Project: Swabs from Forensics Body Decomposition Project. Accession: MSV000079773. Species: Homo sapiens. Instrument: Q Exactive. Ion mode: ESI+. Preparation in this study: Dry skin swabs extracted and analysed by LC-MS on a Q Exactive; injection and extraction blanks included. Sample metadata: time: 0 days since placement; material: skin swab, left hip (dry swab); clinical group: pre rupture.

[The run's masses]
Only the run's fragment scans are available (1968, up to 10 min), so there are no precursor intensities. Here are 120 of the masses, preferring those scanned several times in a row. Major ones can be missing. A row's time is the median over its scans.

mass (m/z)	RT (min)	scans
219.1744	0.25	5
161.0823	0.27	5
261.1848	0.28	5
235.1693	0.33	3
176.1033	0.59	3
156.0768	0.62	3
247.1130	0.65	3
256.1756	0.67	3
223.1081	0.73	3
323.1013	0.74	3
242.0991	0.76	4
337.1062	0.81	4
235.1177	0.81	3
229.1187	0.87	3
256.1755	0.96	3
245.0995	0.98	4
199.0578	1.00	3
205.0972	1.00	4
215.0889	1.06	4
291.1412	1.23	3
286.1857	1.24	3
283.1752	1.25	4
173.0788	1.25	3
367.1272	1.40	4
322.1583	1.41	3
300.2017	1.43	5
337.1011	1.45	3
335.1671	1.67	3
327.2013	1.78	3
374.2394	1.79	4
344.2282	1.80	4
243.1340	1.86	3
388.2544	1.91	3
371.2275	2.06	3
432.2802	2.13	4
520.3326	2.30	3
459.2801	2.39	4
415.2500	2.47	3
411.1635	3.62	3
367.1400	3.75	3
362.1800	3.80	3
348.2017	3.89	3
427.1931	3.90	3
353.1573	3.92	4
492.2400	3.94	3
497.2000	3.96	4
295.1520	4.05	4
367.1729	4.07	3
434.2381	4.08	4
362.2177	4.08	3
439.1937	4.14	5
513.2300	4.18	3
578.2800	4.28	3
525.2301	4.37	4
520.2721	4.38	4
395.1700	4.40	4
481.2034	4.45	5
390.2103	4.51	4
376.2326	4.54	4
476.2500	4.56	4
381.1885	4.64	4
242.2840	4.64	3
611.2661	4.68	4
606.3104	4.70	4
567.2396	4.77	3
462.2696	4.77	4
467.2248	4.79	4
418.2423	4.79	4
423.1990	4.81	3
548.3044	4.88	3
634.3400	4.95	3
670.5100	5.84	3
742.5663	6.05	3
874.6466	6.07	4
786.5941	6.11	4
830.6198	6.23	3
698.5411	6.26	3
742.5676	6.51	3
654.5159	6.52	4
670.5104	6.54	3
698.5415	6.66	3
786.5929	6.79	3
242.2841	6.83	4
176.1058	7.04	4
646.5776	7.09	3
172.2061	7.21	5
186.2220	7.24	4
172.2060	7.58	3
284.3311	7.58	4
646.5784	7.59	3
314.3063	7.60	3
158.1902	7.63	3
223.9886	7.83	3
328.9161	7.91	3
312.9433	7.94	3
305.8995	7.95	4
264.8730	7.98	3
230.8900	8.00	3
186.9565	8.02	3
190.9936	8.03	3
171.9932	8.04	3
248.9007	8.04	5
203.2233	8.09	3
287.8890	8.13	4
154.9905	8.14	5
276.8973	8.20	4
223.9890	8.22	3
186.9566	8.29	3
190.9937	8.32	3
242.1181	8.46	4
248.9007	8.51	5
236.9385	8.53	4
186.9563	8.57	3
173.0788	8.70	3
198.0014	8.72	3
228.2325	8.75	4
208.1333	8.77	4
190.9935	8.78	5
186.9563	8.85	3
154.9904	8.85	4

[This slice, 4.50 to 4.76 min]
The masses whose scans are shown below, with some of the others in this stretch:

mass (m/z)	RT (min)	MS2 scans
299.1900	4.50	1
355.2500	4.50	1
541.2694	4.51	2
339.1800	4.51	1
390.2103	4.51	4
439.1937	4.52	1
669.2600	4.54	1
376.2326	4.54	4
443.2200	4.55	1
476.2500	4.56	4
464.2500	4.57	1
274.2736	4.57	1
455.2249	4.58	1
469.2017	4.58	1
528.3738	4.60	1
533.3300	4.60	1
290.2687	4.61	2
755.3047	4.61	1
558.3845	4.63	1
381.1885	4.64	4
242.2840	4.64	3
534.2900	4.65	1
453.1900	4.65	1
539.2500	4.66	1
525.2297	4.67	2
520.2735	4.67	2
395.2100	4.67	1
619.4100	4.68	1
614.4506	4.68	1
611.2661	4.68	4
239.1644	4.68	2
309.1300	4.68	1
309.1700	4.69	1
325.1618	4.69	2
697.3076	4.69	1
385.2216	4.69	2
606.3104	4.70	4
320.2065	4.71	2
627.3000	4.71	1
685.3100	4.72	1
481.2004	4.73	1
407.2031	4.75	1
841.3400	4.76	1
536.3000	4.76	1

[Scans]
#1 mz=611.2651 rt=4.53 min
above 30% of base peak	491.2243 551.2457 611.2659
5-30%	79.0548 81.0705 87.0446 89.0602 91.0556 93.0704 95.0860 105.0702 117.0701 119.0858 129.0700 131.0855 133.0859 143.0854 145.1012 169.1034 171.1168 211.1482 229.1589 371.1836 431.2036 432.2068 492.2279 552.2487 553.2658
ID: C28H44NaO13+; most likely C28H44O13 as [M+Na]+. No structure assigned. Another ion of the same compound would help confirm this.
Annotated peaks: 79.0548 C6H7+; 81.0705 C6H9+; 87.0446 C4H7O2+; 89.0602 C4H9O2+; 93.0704 C7H9+; 95.0860 C7H11+; 105.0702 C8H9+; 117.0701 C9H9+; 119.0858 C9H11+; 129.0700 C10H9+; 131.0855 C10H11+; 143.0854 C11H11+; 145.1012 C11H13+; 171.1168 C13H15+; 211.1482 C16H19+; 229.1589 C16H21O+; 371.1836 C20H28NaO5+; 431.2036 C22H32NaO7+ (C6H12O6 lost); 491.2243 C24H36NaO9+ (C4H8O4 lost); 551.2457 C26H40NaO11+ (C2H4O2 lost); 611.2659 C28H44NaO13+ precursor

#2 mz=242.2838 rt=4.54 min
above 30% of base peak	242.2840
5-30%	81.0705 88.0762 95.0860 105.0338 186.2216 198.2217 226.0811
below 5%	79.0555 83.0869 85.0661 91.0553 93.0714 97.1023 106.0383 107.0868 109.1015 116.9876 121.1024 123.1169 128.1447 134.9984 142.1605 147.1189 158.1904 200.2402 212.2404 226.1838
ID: Ion formula probably C16H36N+.

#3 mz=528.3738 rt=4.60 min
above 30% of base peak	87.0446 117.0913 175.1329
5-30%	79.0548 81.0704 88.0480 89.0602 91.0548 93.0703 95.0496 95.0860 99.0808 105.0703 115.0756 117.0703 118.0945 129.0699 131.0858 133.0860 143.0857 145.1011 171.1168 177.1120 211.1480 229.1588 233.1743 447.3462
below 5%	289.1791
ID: By mass alone: 171.1168 C13H15+, 145.1011 C11H13+, 143.0857 C11H11+, 131.0858 C10H11+, 129.0699 C10H9+, 117.0703 C9H9+, 105.0703 C8H9+, 95.0860 C7H11+, 93.0703 C7H9+, 91.0548 C7H7+, 89.0602 C4H9O2+, 87.0446 C4H7O2+, 81.0704 C6H9+, 79.0548 C6H7+. Often a marker: 89.0602 (polyethylene glycol unit); isomers are possible. Tentative formulas, best first: C25H54NO10+ 0.23. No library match.

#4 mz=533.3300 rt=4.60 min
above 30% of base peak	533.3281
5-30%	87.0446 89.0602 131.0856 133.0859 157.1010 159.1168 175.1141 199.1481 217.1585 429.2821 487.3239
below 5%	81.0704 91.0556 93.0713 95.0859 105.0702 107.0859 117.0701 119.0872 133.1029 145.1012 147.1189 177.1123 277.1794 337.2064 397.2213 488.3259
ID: Mass differences fit CH2O2 to 487.3239. By mass alone: 159.1168 C12H15+, 157.1010 C12H13+, 145.1012 C11H13+, 131.0856 C10H11+, 117.0701 C9H9+, 107.0859 C8H11+, 105.0702 C8H9+, 95.0859 C7H11+, 89.0602 C4H9O2+, 87.0446 C4H7O2+, 81.0704 C6H9+. Often a marker: 89.0602 (polyethylene glycol unit); isomers are possible. No formula scored well. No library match.

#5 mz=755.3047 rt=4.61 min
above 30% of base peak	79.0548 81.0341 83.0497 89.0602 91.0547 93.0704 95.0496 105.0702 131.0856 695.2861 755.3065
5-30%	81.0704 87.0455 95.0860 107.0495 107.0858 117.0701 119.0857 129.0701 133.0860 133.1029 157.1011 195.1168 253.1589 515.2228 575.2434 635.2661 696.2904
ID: Mass differences fit C2H4O2 to 695.2861, C6H12O6 to 575.2434. By mass alone: 157.1011 C12H13+, 131.0856 C10H11+, 129.0701 C10H9+, 119.0857 C9H11+, 117.0701 C9H9+, 107.0858 C8H11+, 105.0702 C8H9+, 95.0860 C7H11+, 93.0704 C7H9+, 91.0547 C7H7+, 89.0602 C4H9O2+, 83.0497 C5H7O+, 81.0704 C6H9+, 81.0341 C5H5O+, 79.0548 C6H7+. Often a marker: 91.0547 (benzyl or tropylium), 89.0602 (polyethylene glycol unit); isomers are possible. Tentative formulas, best first: C43H47O12+ 0.16. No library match.

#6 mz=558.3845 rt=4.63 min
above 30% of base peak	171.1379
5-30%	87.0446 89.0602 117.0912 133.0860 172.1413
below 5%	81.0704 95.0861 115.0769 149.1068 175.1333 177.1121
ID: Tentatively CCCCCCCC(=O)OCCOCCOCCOCCOCCOCCOCCOCCOCCO (C26H52O11, [M+NH4]+).
Ranked candidates for C26H52O11 [M+NH4]+: 58% CCCCCCCC(=O)OCCOCCOCCOCCOCCOCCOCCOCCOCCO; 4% CCCCC(CC)C(=O)OCCOCCOCCOCCOCCOCCOCCOCCOCCO; 38% not listed
Annotated peaks: 87.0446 C4H7O2+; 89.0602 C4H9O2+; 117.0912 C6H13O2+; 171.1379 C10H19O2+

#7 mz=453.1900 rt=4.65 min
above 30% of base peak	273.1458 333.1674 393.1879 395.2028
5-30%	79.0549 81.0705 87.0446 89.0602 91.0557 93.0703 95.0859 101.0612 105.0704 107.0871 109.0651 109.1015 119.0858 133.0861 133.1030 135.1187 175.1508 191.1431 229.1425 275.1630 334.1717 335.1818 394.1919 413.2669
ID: By mass alone: 119.0858 C9H11+, 109.1015 C8H13+, 105.0704 C8H9+, 95.0859 C7H11+, 93.0703 C7H9+, 89.0602 C4H9O2+, 87.0446 C4H7O2+, 81.0705 C6H9+, 79.0549 C6H7+. Often a marker: 89.0602 (polyethylene glycol unit); isomers are possible. Tentative formulas, best first: C18H33N2O9S+ 0.12. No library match.

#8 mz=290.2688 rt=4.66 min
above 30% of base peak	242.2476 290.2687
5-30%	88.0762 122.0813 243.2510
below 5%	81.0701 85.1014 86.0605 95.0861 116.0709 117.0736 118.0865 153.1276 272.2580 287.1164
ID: C16H36NO3+; most likely C16H35NO3 as [M+H]+. No structure assigned.
Ranked candidates for C16H35NO3 [M+H]+: 46% N,N-bis(2-hydroxyethyl)dodecan-1-amine oxide, CCCCCCCCCCCC[N+]([O-])(CCO)CCO; 54% not listed
Annotated peaks: 88.0762 C4H10NO+; 116.0709 C5H10NO2+; 118.0865 C5H12NO2+ (C11H24O lost); 122.0813 C4H12NO3+ (C12H24 lost); 242.2476 C15H32NO+ (CH4O2 lost); 272.2580 C16H34NO2+ (H2O lost); 290.2687 C16H36NO3+ precursor

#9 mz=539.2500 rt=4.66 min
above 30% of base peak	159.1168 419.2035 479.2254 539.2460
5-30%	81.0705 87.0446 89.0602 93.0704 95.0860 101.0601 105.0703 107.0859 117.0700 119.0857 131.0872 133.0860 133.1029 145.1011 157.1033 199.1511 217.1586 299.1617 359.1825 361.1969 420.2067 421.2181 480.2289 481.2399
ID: C25H40NaO11+; most likely C25H40O11 as [M+Na]+. No structure assigned. Another ion of the same compound would help confirm this.
Annotated peaks: 81.0705 C6H9+; 87.0446 C4H7O2+; 89.0602 C4H9O2+; 93.0704 C7H9+; 95.0860 C7H11+; 101.0601 C5H9O2+; 105.0703 C8H9+; 107.0859 C8H11+; 117.0700 C9H9+; 119.0857 C9H11+; 145.1011 C11H13+; 159.1168 C12H15+; 217.1586 C15H21O+; 299.1617 C17H24NaO3+; 359.1825 C19H28NaO5+ (C6H12O6 lost); 361.1969 C19H30NaO5+ (C6H10O6 lost); 419.2035 C21H32NaO7+ (C4H8O4 lost); 421.2181 C21H34NaO7+ (C4H6O4 lost); 479.2254 C23H36NaO9+ (C2H4O2 lost); 481.2399 C23H38NaO9+ (C2H2O2 lost); 539.2460 C25H40NaO11+ precursor

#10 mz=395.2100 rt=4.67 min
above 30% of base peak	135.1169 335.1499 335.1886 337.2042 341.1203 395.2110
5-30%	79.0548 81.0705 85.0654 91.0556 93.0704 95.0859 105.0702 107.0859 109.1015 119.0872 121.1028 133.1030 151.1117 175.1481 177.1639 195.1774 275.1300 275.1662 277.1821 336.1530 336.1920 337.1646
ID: Mass differences fit C2H4O2 to 335.1886. By mass alone: 135.1169 C10H15+, 109.1015 C8H13+, 107.0859 C8H11+, 105.0702 C8H9+, 95.0859 C7H11+, 93.0704 C7H9+, 85.0654 C5H9O+, 81.0705 C6H9+, 79.0548 C6H7+. No formula scored well. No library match.

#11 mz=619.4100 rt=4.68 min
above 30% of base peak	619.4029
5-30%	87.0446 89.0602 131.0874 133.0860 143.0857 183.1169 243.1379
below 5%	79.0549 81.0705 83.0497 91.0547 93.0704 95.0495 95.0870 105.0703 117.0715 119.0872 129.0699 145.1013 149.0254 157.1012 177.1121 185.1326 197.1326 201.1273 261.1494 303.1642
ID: By mass alone: 157.1012 C12H13+, 145.1013 C11H13+, 143.0857 C11H11+, 129.0699 C10H9+, 105.0703 C8H9+, 93.0704 C7H9+, 91.0547 C7H7+, 89.0602 C4H9O2+, 87.0446 C4H7O2+, 83.0497 C5H7O+, 81.0705 C6H9+, 79.0549 C6H7+. Often a marker: 91.0547 (benzyl or tropylium), 89.0602 (polyethylene glycol unit); isomers are possible. No formula scored well. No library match.

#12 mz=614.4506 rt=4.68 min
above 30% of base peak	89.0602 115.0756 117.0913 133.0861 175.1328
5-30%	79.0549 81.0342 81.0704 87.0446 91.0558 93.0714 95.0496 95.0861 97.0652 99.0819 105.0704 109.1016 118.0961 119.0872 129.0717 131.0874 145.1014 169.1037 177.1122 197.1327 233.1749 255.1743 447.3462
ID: By mass alone: 145.1014 C11H13+, 109.1016 C8H13+, 105.0704 C8H9+, 95.0861 C7H11+, 89.0602 C4H9O2+, 87.0446 C4H7O2+, 81.0704 C6H9+, 81.0342 C5H5O+, 79.0549 C6H7+. Often a marker: 89.0602 (polyethylene glycol unit); isomers are possible. No formula scored well. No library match.

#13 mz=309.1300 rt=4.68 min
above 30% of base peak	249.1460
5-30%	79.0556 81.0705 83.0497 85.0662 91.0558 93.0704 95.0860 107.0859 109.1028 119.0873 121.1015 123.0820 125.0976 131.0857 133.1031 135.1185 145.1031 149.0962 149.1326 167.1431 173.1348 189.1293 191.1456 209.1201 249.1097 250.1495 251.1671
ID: Mass differences fit C2H4O2 to 249.1097. By mass alone: 149.1326 C11H17+, 131.0857 C10H11+, 121.1015 C9H13+, 107.0859 C8H11+, 95.0860 C7H11+, 93.0704 C7H9+, 83.0497 C5H7O+, 81.0705 C6H9+. Tentative formulas, best first: C11H21N2O8+ 0.13. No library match.

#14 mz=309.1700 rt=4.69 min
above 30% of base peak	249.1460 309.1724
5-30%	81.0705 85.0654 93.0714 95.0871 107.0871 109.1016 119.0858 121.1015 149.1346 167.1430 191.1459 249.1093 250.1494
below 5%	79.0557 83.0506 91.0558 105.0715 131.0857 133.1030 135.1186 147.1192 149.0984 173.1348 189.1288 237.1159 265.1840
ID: By mass alone: 131.0857 C10H11+, 121.1015 C9H13+, 119.0858 C9H11+, 109.1016 C8H13+, 85.0654 C5H9O+, 81.0705 C6H9+. No formula scored well. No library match.

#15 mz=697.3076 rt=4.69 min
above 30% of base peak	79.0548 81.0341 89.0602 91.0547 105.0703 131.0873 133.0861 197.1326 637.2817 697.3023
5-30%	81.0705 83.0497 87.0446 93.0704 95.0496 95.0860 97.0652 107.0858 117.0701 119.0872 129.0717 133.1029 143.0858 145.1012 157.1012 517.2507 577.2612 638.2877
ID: By mass alone: 157.1012 C12H13+, 145.1012 C11H13+, 143.0858 C11H11+, 117.0701 C9H9+, 107.0858 C8H11+, 105.0703 C8H9+, 95.0860 C7H11+, 93.0704 C7H9+, 91.0547 C7H7+, 89.0602 C4H9O2+, 87.0446 C4H7O2+, 83.0497 C5H7O+, 81.0705 C6H9+, 81.0341 C5H5O+, 79.0548 C6H7+. Often a marker: 91.0547 (benzyl or tropylium), 89.0602 (polyethylene glycol unit); isomers are possible. No formula scored well. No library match.

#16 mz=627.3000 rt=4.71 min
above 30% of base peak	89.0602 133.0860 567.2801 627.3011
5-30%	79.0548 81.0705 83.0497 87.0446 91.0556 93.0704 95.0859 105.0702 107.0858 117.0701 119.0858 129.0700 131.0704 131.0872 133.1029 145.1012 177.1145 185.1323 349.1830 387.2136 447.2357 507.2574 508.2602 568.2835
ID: Mass differences fit C2H4O2 to 567.2801, C6H12O6 to 447.2357. By mass alone: 145.1012 C11H13+, 129.0700 C10H9+, 119.0858 C9H11+, 117.0701 C9H9+, 107.0858 C8H11+, 105.0702 C8H9+, 95.0859 C7H11+, 93.0704 C7H9+, 89.0602 C4H9O2+, 87.0446 C4H7O2+, 83.0497 C5H7O+, 81.0705 C6H9+, 79.0548 C6H7+. Often a marker: 89.0602 (polyethylene glycol unit); isomers are possible. No formula scored well. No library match.

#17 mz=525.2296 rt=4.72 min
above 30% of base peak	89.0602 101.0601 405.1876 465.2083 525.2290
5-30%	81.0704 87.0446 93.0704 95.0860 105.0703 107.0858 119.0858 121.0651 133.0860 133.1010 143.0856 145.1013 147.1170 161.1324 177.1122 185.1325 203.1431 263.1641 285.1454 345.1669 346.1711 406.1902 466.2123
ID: C24H38NaO11+; most likely C24H38O11 as [M+Na]+. No structure assigned. A better scan would help confirm this.
Annotated peaks: 81.0704 C6H9+; 87.0446 C4H7O2+; 89.0602 C4H9O2+; 93.0704 C7H9+; 95.0860 C7H11+; 101.0601 C5H9O2+; 105.0703 C8H9+; 107.0858 C8H11+; 119.0858 C9H11+; 121.0651 C8H9O+; 143.0856 C11H11+; 145.1013 C11H13+; 147.1170 C11H15+; 161.1324 C12H17+; 185.1325 C14H17+; 203.1431 C14H19O+; 263.1641 C16H23O3+; 285.1454 C16H22NaO3+; 345.1669 C18H26NaO5+ (C6H12O6 lost); 405.1876 C20H30NaO7+ (C4H8O4 lost); 465.2083 C22H34NaO9+ (C2H4O2 lost); 525.2290 C24H38NaO11+ precursor

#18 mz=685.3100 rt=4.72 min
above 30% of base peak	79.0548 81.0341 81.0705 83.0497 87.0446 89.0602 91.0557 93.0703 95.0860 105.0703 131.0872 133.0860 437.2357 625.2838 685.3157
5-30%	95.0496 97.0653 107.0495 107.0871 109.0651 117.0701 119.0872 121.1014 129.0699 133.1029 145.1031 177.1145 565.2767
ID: By mass alone: 129.0699 C10H9+, 121.1014 C9H13+, 117.0701 C9H9+, 105.0703 C8H9+, 95.0860 C7H11+, 93.0703 C7H9+, 89.0602 C4H9O2+, 87.0446 C4H7O2+, 83.0497 C5H7O+, 81.0705 C6H9+, 81.0341 C5H5O+, 79.0548 C6H7+. Often a marker: 89.0602 (polyethylene glycol unit); isomers are possible. No formula scored well. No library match.

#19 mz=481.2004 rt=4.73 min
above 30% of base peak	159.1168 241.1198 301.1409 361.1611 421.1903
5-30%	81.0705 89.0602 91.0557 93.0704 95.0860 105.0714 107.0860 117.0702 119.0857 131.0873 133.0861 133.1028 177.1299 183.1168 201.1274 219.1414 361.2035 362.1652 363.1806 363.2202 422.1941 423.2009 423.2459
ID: By mass alone: 159.1168 C12H15+, 119.0857 C9H11+, 117.0702 C9H9+, 107.0860 C8H11+, 95.0860 C7H11+, 93.0704 C7H9+, 89.0602 C4H9O2+, 81.0705 C6H9+. Often a marker: 89.0602 (polyethylene glycol unit); isomers are possible. No formula scored well. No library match.

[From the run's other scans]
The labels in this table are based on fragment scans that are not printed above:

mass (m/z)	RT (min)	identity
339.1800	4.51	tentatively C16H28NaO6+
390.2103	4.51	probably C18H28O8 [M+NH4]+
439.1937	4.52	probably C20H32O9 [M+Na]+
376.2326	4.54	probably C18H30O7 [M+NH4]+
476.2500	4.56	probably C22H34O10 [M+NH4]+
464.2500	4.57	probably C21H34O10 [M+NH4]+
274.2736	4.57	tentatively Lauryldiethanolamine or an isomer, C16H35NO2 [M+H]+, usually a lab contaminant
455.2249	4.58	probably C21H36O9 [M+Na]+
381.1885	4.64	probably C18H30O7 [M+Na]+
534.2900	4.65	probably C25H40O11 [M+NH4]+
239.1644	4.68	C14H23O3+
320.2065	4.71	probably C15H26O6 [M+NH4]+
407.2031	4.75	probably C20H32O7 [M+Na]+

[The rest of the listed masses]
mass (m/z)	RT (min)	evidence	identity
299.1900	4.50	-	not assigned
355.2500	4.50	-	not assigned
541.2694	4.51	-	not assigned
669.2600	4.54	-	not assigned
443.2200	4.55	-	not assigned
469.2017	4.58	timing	probably [M+Na]+ of the molecule that gives 464.2500 (C21H34O10)
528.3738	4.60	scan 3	not assigned
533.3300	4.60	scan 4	not assigned
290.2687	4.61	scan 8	probably C16H35NO3 [M+H]+
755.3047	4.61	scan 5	not assigned
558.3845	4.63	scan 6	tentatively CCCCCCCC(=O)OCCOCCOCCOCCOCCOCCOCCOCCOCCO, C26H52O11 [M+NH4]+, usually a lab contaminant
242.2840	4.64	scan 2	tentatively C16H36N+
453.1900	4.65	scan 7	not assigned
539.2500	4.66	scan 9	probably C25H40O11 [M+Na]+
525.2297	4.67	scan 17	probably C24H38O11 [M+Na]+
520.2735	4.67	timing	probably [M+NH4]+ of the molecule that gives 525.2297 (C24H38O11)
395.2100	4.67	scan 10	not assigned
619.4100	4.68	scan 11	not assigned
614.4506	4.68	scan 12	not assigned
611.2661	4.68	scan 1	probably C28H44O13 [M+Na]+
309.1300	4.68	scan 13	not assigned
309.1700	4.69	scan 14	not assigned
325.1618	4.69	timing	probably [M+Na]+ of the molecule that gives 320.2065 (C15H26O6)
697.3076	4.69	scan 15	not assigned
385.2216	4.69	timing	probably [M+H]+ of the molecule that gives 407.2031 (C20H32O7)
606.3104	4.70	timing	probably [M+NH4]+ of the molecule that gives 611.2661 (C28H44O13)
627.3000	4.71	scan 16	not assigned
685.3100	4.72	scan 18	not assigned
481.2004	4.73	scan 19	not assigned
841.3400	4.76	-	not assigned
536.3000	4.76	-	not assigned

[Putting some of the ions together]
- At 4.57 min, 2 masses probably come from one molecule, C21H34O10: 464.2500 [M+NH4]+ and 469.2017 [M+Na]+.
- At 4.67 min, 2 masses probably come from one molecule, C24H38O11: 525.2297 [M+Na]+ and 520.2735 [M+NH4]+.
- At 4.68 min, 2 masses probably come from one molecule, C28H44O13: 611.2661 [M+Na]+ and 606.3104 [M+NH4]+.
- At 4.71 min, 2 masses probably come from one molecule, C15H26O6: 320.2065 [M+NH4]+ and 325.1618 [M+Na]+.
- At 4.75 min, 2 masses probably come from one molecule, C20H32O7: 407.2031 [M+Na]+ and 385.2216 [M+H]+.